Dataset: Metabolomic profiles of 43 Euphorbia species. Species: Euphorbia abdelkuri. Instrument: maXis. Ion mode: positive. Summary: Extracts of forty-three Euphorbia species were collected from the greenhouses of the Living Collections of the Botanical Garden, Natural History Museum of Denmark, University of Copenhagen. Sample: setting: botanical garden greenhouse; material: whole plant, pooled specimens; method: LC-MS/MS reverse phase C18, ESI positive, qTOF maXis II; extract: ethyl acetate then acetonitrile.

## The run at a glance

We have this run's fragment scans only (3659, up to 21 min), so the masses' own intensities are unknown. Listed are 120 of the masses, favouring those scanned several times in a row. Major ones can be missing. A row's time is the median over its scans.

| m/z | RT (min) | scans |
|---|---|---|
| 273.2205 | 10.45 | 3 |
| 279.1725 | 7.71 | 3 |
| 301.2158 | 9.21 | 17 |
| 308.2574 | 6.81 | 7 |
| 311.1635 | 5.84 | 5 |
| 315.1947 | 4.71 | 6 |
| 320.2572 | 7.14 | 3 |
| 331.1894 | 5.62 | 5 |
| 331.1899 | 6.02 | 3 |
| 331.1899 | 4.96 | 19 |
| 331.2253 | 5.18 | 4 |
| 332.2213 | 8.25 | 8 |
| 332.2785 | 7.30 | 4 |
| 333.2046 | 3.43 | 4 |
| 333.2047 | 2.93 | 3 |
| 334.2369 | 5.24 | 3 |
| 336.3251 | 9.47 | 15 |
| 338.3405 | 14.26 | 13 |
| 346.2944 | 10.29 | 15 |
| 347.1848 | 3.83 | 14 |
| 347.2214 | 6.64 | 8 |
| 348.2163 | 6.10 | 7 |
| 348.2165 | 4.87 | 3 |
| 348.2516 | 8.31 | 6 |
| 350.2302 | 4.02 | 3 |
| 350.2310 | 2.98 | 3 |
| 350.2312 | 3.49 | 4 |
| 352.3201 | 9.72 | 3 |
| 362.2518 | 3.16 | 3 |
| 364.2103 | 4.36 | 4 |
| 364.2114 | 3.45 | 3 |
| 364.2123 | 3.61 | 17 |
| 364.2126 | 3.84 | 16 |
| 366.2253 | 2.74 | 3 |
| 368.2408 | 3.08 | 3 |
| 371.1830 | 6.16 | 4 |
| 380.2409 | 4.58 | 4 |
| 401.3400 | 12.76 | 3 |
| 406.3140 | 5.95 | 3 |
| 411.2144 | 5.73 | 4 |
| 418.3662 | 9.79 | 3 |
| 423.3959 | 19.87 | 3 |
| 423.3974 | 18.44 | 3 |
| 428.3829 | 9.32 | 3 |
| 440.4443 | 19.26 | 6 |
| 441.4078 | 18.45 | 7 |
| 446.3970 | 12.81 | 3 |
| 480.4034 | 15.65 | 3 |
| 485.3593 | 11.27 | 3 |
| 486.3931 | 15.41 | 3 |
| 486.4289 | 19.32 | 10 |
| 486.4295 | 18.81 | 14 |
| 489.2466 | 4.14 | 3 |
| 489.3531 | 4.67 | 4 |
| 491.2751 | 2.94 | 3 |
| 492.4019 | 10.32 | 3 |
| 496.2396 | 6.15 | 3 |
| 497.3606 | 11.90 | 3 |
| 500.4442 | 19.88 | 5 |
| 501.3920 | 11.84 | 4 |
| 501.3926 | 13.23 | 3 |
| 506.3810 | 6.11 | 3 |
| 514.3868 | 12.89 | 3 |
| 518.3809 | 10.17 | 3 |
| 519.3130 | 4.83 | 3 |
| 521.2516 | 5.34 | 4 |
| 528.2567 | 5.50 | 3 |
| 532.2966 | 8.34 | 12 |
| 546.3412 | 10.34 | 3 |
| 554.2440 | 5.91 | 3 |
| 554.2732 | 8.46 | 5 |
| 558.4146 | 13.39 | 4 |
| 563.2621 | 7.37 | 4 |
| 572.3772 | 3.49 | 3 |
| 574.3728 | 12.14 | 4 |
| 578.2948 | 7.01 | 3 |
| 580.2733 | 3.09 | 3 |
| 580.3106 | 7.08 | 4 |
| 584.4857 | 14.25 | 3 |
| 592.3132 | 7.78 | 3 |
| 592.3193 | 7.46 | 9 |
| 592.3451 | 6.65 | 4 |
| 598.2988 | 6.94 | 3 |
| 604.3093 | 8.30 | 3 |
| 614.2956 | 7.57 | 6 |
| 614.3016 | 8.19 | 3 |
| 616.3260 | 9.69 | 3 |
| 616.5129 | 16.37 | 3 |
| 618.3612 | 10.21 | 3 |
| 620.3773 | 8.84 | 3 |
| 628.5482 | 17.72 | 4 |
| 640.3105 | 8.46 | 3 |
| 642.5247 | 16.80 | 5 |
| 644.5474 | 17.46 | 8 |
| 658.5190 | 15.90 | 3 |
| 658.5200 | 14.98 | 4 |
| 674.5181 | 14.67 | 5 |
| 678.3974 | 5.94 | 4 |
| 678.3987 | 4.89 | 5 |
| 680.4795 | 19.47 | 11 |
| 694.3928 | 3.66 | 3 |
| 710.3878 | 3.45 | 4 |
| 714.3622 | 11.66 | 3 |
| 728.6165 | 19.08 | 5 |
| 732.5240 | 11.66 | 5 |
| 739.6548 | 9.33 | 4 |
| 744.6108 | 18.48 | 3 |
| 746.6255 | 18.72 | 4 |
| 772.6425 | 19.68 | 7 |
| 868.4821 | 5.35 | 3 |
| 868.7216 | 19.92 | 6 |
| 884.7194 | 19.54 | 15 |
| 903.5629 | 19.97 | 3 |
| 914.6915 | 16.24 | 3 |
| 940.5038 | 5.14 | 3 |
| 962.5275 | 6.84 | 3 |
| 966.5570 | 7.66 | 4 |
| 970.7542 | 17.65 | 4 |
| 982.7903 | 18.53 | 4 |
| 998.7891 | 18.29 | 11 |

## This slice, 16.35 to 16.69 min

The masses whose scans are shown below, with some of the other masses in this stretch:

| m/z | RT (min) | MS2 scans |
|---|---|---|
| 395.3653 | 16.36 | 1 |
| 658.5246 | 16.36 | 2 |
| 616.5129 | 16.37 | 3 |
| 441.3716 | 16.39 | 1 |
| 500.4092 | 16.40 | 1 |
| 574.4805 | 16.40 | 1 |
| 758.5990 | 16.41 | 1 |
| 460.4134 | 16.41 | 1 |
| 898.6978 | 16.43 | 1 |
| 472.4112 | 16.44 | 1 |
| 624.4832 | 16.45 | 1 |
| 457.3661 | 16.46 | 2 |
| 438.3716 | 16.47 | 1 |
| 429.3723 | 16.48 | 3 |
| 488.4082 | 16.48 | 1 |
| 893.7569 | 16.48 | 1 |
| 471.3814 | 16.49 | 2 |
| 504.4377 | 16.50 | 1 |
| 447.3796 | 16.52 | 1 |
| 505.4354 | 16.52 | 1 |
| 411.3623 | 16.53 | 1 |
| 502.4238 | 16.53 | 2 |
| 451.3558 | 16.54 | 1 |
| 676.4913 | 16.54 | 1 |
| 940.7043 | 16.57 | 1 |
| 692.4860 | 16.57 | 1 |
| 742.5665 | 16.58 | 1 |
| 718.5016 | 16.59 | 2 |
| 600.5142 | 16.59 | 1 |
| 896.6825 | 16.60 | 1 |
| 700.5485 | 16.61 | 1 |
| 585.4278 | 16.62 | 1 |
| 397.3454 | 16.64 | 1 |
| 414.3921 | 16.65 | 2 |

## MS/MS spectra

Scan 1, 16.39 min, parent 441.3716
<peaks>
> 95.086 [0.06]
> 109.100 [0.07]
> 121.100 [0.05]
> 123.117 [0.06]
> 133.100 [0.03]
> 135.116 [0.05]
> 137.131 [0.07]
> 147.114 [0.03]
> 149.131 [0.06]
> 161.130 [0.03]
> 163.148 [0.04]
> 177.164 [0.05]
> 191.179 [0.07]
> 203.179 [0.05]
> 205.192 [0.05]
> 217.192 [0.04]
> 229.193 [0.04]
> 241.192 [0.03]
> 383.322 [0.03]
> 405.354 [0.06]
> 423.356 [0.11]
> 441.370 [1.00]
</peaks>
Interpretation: Composition C30H49O2+; not identified further. (p = 1.00). Likely class: Prenol lipids.
Fragment ions:
441.370 C30H49O2+ precursor
229.193 C17H25+
203.179 C15H23+
163.148 C12H19+
137.131 C10H17+
135.116 C10H15+
133.100 C10H13+
123.117 C9H15+
109.100 C8H13+

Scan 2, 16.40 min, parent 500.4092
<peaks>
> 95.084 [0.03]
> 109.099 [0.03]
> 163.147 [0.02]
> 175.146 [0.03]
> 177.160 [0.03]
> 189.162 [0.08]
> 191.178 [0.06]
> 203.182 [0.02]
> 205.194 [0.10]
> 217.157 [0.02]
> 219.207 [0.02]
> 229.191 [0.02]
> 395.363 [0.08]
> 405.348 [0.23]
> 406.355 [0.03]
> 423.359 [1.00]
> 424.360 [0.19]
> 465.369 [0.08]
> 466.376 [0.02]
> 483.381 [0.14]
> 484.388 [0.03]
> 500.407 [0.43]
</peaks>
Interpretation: C32H54NO3+; most likely C32H50O3 as [M+NH4]+. No structure assigned. (p = 0.98).
Fragment ions:
500.407 C32H54NO3+ precursor
483.381 C32H51O3+
465.369 C32H49O2+
423.359 C30H47O+
405.348 C30H45+
395.363 C29H47+
205.194 C15H25+
189.162 C14H21+

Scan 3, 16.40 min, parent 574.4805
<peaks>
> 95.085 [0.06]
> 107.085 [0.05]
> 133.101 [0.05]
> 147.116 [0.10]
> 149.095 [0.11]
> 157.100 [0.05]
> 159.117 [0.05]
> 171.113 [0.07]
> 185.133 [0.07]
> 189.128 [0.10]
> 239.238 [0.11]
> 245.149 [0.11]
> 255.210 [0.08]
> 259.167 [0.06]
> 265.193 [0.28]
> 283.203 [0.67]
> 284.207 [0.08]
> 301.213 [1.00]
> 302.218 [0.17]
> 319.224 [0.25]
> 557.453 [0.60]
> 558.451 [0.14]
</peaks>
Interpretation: Composition C36H64NO4+; not identified further. (p = 0.93).
Fragment ions:
557.453 C36H61O4+
319.224 C20H31O3+
283.203 C20H27O+
265.193 C20H25+
259.167 C17H23O2+
157.100 C12H13+
149.095 C10H13O+
147.116 C11H15+
133.101 C10H13+
107.085 C8H11+
95.085 C7H11+

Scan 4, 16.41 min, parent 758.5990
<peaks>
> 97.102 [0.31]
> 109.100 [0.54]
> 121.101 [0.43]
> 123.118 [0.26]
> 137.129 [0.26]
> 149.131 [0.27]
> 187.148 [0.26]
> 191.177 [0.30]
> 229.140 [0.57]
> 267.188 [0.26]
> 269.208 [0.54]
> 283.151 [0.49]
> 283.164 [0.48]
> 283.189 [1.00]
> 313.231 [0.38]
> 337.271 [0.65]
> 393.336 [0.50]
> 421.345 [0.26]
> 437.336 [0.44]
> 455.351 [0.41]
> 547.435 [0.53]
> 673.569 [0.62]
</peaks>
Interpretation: By mass alone: 109.100 C8H13+.

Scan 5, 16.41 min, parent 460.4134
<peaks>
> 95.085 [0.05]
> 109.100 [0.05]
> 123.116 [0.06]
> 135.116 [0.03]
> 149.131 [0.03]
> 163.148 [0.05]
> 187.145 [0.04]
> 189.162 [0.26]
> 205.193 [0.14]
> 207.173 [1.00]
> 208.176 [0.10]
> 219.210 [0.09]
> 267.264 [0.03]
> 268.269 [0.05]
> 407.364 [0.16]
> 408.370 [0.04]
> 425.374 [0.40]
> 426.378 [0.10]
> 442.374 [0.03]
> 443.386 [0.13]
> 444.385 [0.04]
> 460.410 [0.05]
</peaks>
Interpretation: Composition C30H54NO2+; not identified further. (p = 0.99).
Fragment ions:
460.410 C30H54NO2+ precursor
443.386 C30H51O2+
425.374 C30H49O+
407.364 C30H47+
219.210 C16H27+
207.173 C14H23O+
205.193 C15H25+
189.162 C14H21+
163.148 C12H19+
123.116 C9H15+
109.100 C8H13+
95.085 C7H11+

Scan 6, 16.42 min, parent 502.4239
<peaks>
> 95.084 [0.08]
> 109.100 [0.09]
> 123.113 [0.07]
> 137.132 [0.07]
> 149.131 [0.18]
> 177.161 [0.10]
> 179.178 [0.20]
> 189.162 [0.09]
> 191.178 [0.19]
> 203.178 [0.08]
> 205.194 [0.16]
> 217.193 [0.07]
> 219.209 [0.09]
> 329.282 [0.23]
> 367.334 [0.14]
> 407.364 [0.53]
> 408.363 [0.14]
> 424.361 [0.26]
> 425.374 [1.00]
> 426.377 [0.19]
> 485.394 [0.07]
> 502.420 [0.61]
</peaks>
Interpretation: C32H56NO3+; most likely C32H52O3 as [M+NH4]+. No structure assigned. (p = 0.93). Likely class: Prenol lipids.
Fragment ions:
502.420 C32H56NO3+ precursor
485.394 C32H53O3+
425.374 C30H49O+
407.364 C30H47+
367.334 C27H43+
329.282 C23H37O+
219.209 C16H27+
217.193 C16H25+
205.194 C15H25+
203.178 C15H23+
189.162 C14H21+
179.178 C13H23+
137.132 C10H17+
109.100 C8H13+
95.084 C7H11+

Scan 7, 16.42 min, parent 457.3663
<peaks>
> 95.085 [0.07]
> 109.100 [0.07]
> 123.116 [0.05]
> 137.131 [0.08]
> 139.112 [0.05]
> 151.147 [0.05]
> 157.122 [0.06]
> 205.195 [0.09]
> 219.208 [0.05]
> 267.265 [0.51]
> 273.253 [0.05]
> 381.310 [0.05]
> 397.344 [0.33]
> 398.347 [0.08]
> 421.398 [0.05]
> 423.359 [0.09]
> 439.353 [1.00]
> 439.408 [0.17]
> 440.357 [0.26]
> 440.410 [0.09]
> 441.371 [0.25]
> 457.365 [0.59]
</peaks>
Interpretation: Composition C30H49O3+; not identified further. (p = 1.00).
Fragment ions:
457.365 C30H49O3+ precursor
439.353 C30H47O2+
397.344 C28H45O+
267.265 C18H35O+
157.122 C9H17O2+
151.147 C11H19+
139.112 C9H15O+
137.131 C10H17+
123.116 C9H15+
109.100 C8H13+
95.085 C7H11+

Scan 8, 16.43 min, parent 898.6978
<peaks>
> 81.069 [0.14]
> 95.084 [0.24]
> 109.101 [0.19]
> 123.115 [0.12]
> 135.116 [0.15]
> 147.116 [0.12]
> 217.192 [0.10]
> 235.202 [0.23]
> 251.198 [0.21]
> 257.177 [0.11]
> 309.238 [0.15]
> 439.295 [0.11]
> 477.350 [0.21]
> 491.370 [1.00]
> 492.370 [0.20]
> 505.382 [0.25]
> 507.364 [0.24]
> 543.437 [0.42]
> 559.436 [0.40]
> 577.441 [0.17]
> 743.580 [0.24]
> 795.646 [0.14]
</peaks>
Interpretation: By mass alone: 147.116 C11H15+, 135.116 C10H15+, 123.115 C9H15+, 109.101 C8H13+, 81.069 C6H9+.

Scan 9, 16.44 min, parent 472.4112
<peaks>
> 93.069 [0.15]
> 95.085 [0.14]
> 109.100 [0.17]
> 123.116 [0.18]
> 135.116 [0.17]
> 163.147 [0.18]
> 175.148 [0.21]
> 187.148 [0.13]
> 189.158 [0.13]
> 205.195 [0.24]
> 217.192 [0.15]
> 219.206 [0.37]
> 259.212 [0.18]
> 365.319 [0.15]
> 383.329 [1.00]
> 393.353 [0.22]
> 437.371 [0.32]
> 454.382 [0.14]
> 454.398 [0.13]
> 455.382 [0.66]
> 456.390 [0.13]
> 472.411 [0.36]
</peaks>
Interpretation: Best ion formula, uncertain: C31H54NO2+.

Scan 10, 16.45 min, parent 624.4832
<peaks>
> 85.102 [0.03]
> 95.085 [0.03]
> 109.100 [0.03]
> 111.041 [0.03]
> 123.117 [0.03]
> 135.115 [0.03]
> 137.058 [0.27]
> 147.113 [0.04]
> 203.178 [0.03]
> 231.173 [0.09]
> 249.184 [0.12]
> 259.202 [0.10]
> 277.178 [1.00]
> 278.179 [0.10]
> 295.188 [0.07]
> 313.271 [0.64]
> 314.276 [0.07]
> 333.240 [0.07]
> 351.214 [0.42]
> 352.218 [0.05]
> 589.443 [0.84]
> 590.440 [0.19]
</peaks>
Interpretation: Ranked ion formulas (unconfirmed): C36H66NO7+ 0.14. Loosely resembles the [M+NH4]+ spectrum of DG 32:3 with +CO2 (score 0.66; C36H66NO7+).

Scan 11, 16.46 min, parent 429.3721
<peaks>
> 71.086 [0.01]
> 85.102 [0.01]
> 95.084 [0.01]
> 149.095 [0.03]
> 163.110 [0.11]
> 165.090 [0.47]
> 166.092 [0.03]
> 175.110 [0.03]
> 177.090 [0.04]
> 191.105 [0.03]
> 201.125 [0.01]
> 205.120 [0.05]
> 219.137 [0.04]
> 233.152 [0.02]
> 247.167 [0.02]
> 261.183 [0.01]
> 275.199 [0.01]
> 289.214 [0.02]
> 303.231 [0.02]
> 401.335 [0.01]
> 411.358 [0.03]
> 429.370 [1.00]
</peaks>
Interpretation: Composition C29H49O2+; not identified further. (p = 0.99). Likely class: Prenol lipids.
Fragment ions:
429.370 C29H49O2+ precursor
411.358 C29H47O+
303.231 C20H31O2+
233.152 C15H21O2+
219.137 C14H19O2+
191.105 C12H15O2+
177.090 C11H13O2+
175.110 C12H15O+
165.090 C10H13O2+
163.110 C11H15O+
149.095 C10H13O+
Structure candidates, most likely first:
Cc1c(C)c2c(c(C)c1O)C=CC(C)(CCCC(C)CCCC(C)CCCC(C)C)O2 as [M+H]+, p=0.12
Tocopherylquinone, CC1=C(C)C(=O)C(CCC(C)(O)CCCC(C)CCCC(C)CCCC(C)C)=C(C)C1=O as [M+H-H2O]+, p=0.09
Cc1c(C)c2c(c(C)c1O)CCC(C)(CCCC(C)CCCC(C)CCCC(C)(C)O)O2 as [M+H-H2O]+, p=0.04
13-hydroxy-alpha-tocopherol, Cc1c(C)c2c(c(C)c1O)CCC(C)(CCCC(C)CCCC(C)CCCC(C)CO)O2 as [M+H-H2O]+, p=0.03
none of these, p=0.72

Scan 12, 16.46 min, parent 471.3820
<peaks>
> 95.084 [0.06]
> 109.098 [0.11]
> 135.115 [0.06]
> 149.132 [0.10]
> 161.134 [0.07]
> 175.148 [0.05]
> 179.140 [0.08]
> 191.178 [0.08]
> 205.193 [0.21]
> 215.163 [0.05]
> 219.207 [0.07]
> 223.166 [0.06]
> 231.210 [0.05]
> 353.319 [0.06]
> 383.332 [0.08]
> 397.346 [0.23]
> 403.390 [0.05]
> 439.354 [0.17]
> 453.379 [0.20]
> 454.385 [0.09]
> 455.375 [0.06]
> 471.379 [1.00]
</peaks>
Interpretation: Best ion formula, uncertain: C31H51O3+.

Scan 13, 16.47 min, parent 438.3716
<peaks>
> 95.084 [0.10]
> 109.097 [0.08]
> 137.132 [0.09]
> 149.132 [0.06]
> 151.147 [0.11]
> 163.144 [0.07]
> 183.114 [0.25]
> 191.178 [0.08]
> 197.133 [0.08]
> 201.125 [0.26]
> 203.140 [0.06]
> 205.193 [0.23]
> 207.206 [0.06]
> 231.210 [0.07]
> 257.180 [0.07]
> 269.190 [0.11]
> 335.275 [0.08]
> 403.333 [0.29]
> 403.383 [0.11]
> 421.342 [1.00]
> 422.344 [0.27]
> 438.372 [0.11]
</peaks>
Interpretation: Losses from the precursor: H2O + NH3 to 403.333. Ranked ion formulas (unconfirmed): C30H48NO+ 0.84. Top candidate: [M+H]+ of C30H47NO. Under C30H48NO+: assigned ions: 421.342 C30H45O+, 403.333 C30H43+, 205.193 C15H25+, 151.147 C11H19+, 137.132 C10H17+, 95.084 C7H11+.

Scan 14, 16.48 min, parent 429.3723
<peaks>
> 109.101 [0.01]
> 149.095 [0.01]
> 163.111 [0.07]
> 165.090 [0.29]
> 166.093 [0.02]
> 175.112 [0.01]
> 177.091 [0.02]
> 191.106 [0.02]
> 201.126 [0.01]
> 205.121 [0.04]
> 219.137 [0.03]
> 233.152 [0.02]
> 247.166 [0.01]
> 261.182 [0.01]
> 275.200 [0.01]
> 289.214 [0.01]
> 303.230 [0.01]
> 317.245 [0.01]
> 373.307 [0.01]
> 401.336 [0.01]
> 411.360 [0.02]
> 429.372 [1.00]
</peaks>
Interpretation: Composition C29H49O2+; not identified further. (p = 0.99). Likely class: Prenol lipids.
Fragment ions:
429.372 C29H49O2+ precursor
411.360 C29H47O+
303.230 C20H31O2+
289.214 C19H29O2+
233.152 C15H21O2+
219.137 C14H19O2+
205.121 C13H17O2+
191.106 C12H15O2+
177.091 C11H13O2+
165.090 C10H13O2+
163.111 C11H15O+
149.095 C10H13O+
Structure candidates, most likely first:
Cc1c(C)c2c(c(C)c1O)C=CC(C)(CCCC(C)CCCC(C)CCCC(C)C)O2 as [M+H]+, p=0.12
Tocopherylquinone, CC1=C(C)C(=O)C(CCC(C)(O)CCCC(C)CCCC(C)CCCC(C)C)=C(C)C1=O as [M+H-H2O]+, p=0.09
Cc1c(C)c2c(c(C)c1O)CCC(C)(CCCC(C)CCCC(C)CCCC(C)(C)O)O2 as [M+H-H2O]+, p=0.04
13-hydroxy-alpha-tocopherol, Cc1c(C)c2c(c(C)c1O)CCC(C)(CCCC(C)CCCC(C)CCCC(C)CO)O2 as [M+H-H2O]+, p=0.03
none of these, p=0.72

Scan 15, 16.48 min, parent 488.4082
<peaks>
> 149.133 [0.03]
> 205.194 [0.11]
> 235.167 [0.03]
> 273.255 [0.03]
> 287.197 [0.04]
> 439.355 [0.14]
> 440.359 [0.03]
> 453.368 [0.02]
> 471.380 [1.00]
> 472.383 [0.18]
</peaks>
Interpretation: C31H54NO3+; most likely C31H50O3 as [M+NH4]+. No structure assigned. (p = 0.96). Likely class: Prenol lipids.
Fragment ions:
471.380 C31H51O3+
439.355 C30H47O2+
205.194 C15H25+

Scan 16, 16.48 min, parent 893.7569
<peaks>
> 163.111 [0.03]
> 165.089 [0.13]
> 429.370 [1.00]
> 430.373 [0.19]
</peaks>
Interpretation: Composition C58H101O6+; not identified further. (p = 0.97).
Fragment ions:
429.370 C29H49O2+
165.089 C10H13O2+

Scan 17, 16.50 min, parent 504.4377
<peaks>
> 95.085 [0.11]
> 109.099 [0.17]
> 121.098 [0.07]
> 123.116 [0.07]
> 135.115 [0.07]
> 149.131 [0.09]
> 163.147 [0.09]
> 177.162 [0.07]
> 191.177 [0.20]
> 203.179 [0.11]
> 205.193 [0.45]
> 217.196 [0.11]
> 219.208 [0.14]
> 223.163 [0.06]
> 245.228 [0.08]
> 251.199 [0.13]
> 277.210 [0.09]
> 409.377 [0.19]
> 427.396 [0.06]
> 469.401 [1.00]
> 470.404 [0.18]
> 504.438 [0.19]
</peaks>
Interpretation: C32H58NO3+; most likely C32H54O3 as [M+NH4]+. No structure assigned. This scan alone may not settle the call. (p = 0.83).
Fragment ions:
504.438 C32H58NO3+ precursor
469.401 C32H53O2+
251.199 C16H27O2+
205.193 C15H25+
177.162 C13H21+
163.147 C12H19+
123.116 C9H15+
95.085 C7H11+

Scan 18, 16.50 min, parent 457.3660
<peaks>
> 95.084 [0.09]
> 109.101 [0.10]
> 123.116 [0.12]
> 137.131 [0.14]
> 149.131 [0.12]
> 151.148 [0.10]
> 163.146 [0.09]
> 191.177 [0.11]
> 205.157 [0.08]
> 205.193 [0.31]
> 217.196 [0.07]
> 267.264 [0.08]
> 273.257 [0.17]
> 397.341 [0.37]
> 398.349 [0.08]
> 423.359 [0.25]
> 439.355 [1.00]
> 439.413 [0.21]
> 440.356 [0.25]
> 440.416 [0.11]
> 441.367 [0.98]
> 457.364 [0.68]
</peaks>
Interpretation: Composition C30H49O3+; not identified further.

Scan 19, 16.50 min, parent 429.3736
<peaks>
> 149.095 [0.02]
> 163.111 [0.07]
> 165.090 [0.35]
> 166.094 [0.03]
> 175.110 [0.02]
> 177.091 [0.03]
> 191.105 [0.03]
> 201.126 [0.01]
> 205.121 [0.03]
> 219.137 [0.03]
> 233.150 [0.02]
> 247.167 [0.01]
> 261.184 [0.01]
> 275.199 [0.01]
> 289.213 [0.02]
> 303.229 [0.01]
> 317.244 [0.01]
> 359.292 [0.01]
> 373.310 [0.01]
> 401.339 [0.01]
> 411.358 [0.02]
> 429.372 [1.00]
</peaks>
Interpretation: By mass alone: 165.090 C10H13O2+, 163.111 C11H15O+.

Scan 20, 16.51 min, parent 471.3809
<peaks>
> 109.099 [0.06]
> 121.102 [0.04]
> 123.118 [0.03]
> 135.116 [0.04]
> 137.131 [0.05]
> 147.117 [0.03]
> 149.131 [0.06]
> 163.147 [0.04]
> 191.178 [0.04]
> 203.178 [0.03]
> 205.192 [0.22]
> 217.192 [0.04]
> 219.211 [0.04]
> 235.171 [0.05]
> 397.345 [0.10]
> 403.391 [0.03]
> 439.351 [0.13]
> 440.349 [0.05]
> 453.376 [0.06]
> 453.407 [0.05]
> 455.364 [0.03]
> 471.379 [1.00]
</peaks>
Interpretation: Best ion formula, uncertain: C31H51O3+.

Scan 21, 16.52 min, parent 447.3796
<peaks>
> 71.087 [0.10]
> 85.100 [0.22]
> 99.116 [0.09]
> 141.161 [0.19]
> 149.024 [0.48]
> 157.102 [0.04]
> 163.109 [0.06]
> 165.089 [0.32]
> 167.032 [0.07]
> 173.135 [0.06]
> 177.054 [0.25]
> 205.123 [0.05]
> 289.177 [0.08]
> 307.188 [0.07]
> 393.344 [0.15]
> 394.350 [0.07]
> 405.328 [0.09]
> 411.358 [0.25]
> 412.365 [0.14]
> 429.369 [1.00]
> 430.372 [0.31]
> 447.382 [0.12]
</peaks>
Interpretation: Best ion formula, uncertain: C29H51O3+. Another ion of the same compound would help confirm this.

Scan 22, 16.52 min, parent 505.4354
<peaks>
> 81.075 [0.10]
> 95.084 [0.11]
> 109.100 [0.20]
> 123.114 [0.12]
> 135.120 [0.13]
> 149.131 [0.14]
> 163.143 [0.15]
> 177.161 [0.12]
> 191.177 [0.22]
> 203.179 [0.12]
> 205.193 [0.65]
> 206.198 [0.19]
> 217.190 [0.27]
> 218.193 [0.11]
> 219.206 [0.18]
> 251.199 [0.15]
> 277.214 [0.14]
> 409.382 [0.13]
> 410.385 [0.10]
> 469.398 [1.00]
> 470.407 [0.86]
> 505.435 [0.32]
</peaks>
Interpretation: By mass alone: 163.143 C7H19N2O2+, 109.100 C8H13+, 95.084 C7H11+.

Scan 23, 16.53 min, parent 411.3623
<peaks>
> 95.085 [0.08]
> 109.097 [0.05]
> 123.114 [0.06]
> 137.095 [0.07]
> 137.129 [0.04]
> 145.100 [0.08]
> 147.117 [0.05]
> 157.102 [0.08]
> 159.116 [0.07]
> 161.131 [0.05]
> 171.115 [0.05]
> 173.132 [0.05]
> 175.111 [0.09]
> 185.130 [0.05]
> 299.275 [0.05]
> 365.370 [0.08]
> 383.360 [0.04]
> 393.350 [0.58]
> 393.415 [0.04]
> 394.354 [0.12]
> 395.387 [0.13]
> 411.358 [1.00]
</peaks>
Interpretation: Best ion formula, uncertain: C29H47O+. This scan alone may not settle the call. (p = 0.87).
Fragment ions:
411.358 C29H47O+ precursor
393.350 C29H45+
175.111 C12H15O+
173.132 C13H17+
161.131 C12H17+
159.116 C12H15+
145.100 C11H13+
137.095 C9H13O+
95.085 C7H11+

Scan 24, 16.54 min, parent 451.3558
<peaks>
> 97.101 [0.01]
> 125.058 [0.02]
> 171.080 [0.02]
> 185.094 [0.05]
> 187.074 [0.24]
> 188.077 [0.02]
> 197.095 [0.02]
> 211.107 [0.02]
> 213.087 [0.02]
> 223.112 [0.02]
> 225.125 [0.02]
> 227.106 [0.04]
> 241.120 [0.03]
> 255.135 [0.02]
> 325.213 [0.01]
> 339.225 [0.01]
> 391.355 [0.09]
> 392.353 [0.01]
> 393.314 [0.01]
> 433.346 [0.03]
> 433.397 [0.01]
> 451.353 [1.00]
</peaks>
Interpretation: Composition C31H47O2+; not identified further. (p = 0.99). Likely class: Prenol lipids.
Fragment ions:
451.353 C31H47O2+ precursor
433.346 C31H45O+
393.314 C28H41O+
325.213 C22H29O2+
241.120 C16H17O2+
227.106 C15H15O2+
225.125 C16H17O+
197.095 C14H13O+
187.074 C12H11O2+
171.080 C12H11O+
125.058 C7H9O2+

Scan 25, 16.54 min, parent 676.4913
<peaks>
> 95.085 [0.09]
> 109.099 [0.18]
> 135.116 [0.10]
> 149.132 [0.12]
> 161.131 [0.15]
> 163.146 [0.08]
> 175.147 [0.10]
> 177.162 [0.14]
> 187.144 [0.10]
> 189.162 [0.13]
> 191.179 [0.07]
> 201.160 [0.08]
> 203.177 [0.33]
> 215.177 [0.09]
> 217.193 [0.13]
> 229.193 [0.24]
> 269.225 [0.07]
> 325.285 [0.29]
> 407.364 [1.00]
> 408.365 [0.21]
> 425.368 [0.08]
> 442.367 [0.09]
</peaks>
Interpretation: Best ion formula, uncertain: C43H66NO5+. (p = 0.67). Likely class: Prenol lipids.
Fragment ions:
407.364 C30H47+
269.225 C20H29+
229.193 C17H25+
217.193 C16H25+
203.177 C15H23+
189.162 C14H21+
177.162 C13H21+
175.147 C13H19+
161.131 C12H17+
135.116 C10H15+
95.085 C7H11+

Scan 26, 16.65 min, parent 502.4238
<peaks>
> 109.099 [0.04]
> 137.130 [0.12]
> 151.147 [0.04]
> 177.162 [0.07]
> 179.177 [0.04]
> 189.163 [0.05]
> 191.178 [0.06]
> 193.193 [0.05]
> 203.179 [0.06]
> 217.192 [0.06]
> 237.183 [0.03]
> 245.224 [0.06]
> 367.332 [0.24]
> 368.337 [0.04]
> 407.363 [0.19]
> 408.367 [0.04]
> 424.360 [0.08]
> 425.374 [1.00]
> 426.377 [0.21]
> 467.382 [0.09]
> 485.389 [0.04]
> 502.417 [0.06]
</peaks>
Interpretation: C32H56NO3+; most likely C32H52O3 as [M+NH4]+. No structure assigned. (p = 0.95). Likely class: Prenol lipids.
Fragment ions:
502.417 C32H56NO3+ precursor
425.374 C30H49O+
407.363 C30H47+
245.224 C18H29+
203.179 C15H23+
193.193 C14H25+
189.163 C14H21+
177.162 C13H21+

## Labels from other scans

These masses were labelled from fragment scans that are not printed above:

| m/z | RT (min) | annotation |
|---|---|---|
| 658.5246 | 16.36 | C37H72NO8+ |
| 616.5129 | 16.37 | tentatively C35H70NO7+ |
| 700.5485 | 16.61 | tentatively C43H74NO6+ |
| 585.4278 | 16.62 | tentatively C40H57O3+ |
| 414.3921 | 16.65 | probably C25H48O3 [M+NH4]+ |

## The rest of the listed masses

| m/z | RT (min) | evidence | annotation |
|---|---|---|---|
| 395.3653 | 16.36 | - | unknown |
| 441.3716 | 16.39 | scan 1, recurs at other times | C30H49O2+ (perhaps background, or a peak's tail) |
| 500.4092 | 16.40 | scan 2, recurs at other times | probably C32H50O3 [M+NH4]+ (perhaps background, or a peak's tail) |
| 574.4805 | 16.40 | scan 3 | C36H64NO4+ |
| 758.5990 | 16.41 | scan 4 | unknown |
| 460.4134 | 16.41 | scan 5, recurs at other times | C30H54NO2+ (perhaps background, or a peak's tail) |
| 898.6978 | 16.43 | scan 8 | unknown |
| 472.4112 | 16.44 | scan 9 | tentatively C31H54NO2+ |
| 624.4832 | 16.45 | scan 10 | unknown |
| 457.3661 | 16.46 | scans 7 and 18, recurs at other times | C30H49O3+ (perhaps background, or a peak's tail) |
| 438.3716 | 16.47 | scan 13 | unknown |
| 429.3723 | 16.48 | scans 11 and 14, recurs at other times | C29H49O2+ (perhaps background, or a peak's tail) |
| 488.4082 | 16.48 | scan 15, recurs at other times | probably C31H50O3 [M+NH4]+ (perhaps background, or a peak's tail) |
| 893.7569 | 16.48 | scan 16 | C58H101O6+ |
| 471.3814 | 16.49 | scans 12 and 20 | tentatively C31H51O3+ |
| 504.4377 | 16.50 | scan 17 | probably C32H54O3 [M+NH4]+ |
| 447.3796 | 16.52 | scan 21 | tentatively C29H51O3+ |
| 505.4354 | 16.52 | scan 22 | unknown |
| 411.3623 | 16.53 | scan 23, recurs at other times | tentatively C29H47O+ (perhaps background, or a peak's tail) |
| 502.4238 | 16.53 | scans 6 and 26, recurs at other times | probably C32H52O3 [M+NH4]+ (perhaps background, or a peak's tail) |
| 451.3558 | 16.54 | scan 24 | C31H47O2+ |
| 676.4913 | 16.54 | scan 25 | tentatively C43H66NO5+ |
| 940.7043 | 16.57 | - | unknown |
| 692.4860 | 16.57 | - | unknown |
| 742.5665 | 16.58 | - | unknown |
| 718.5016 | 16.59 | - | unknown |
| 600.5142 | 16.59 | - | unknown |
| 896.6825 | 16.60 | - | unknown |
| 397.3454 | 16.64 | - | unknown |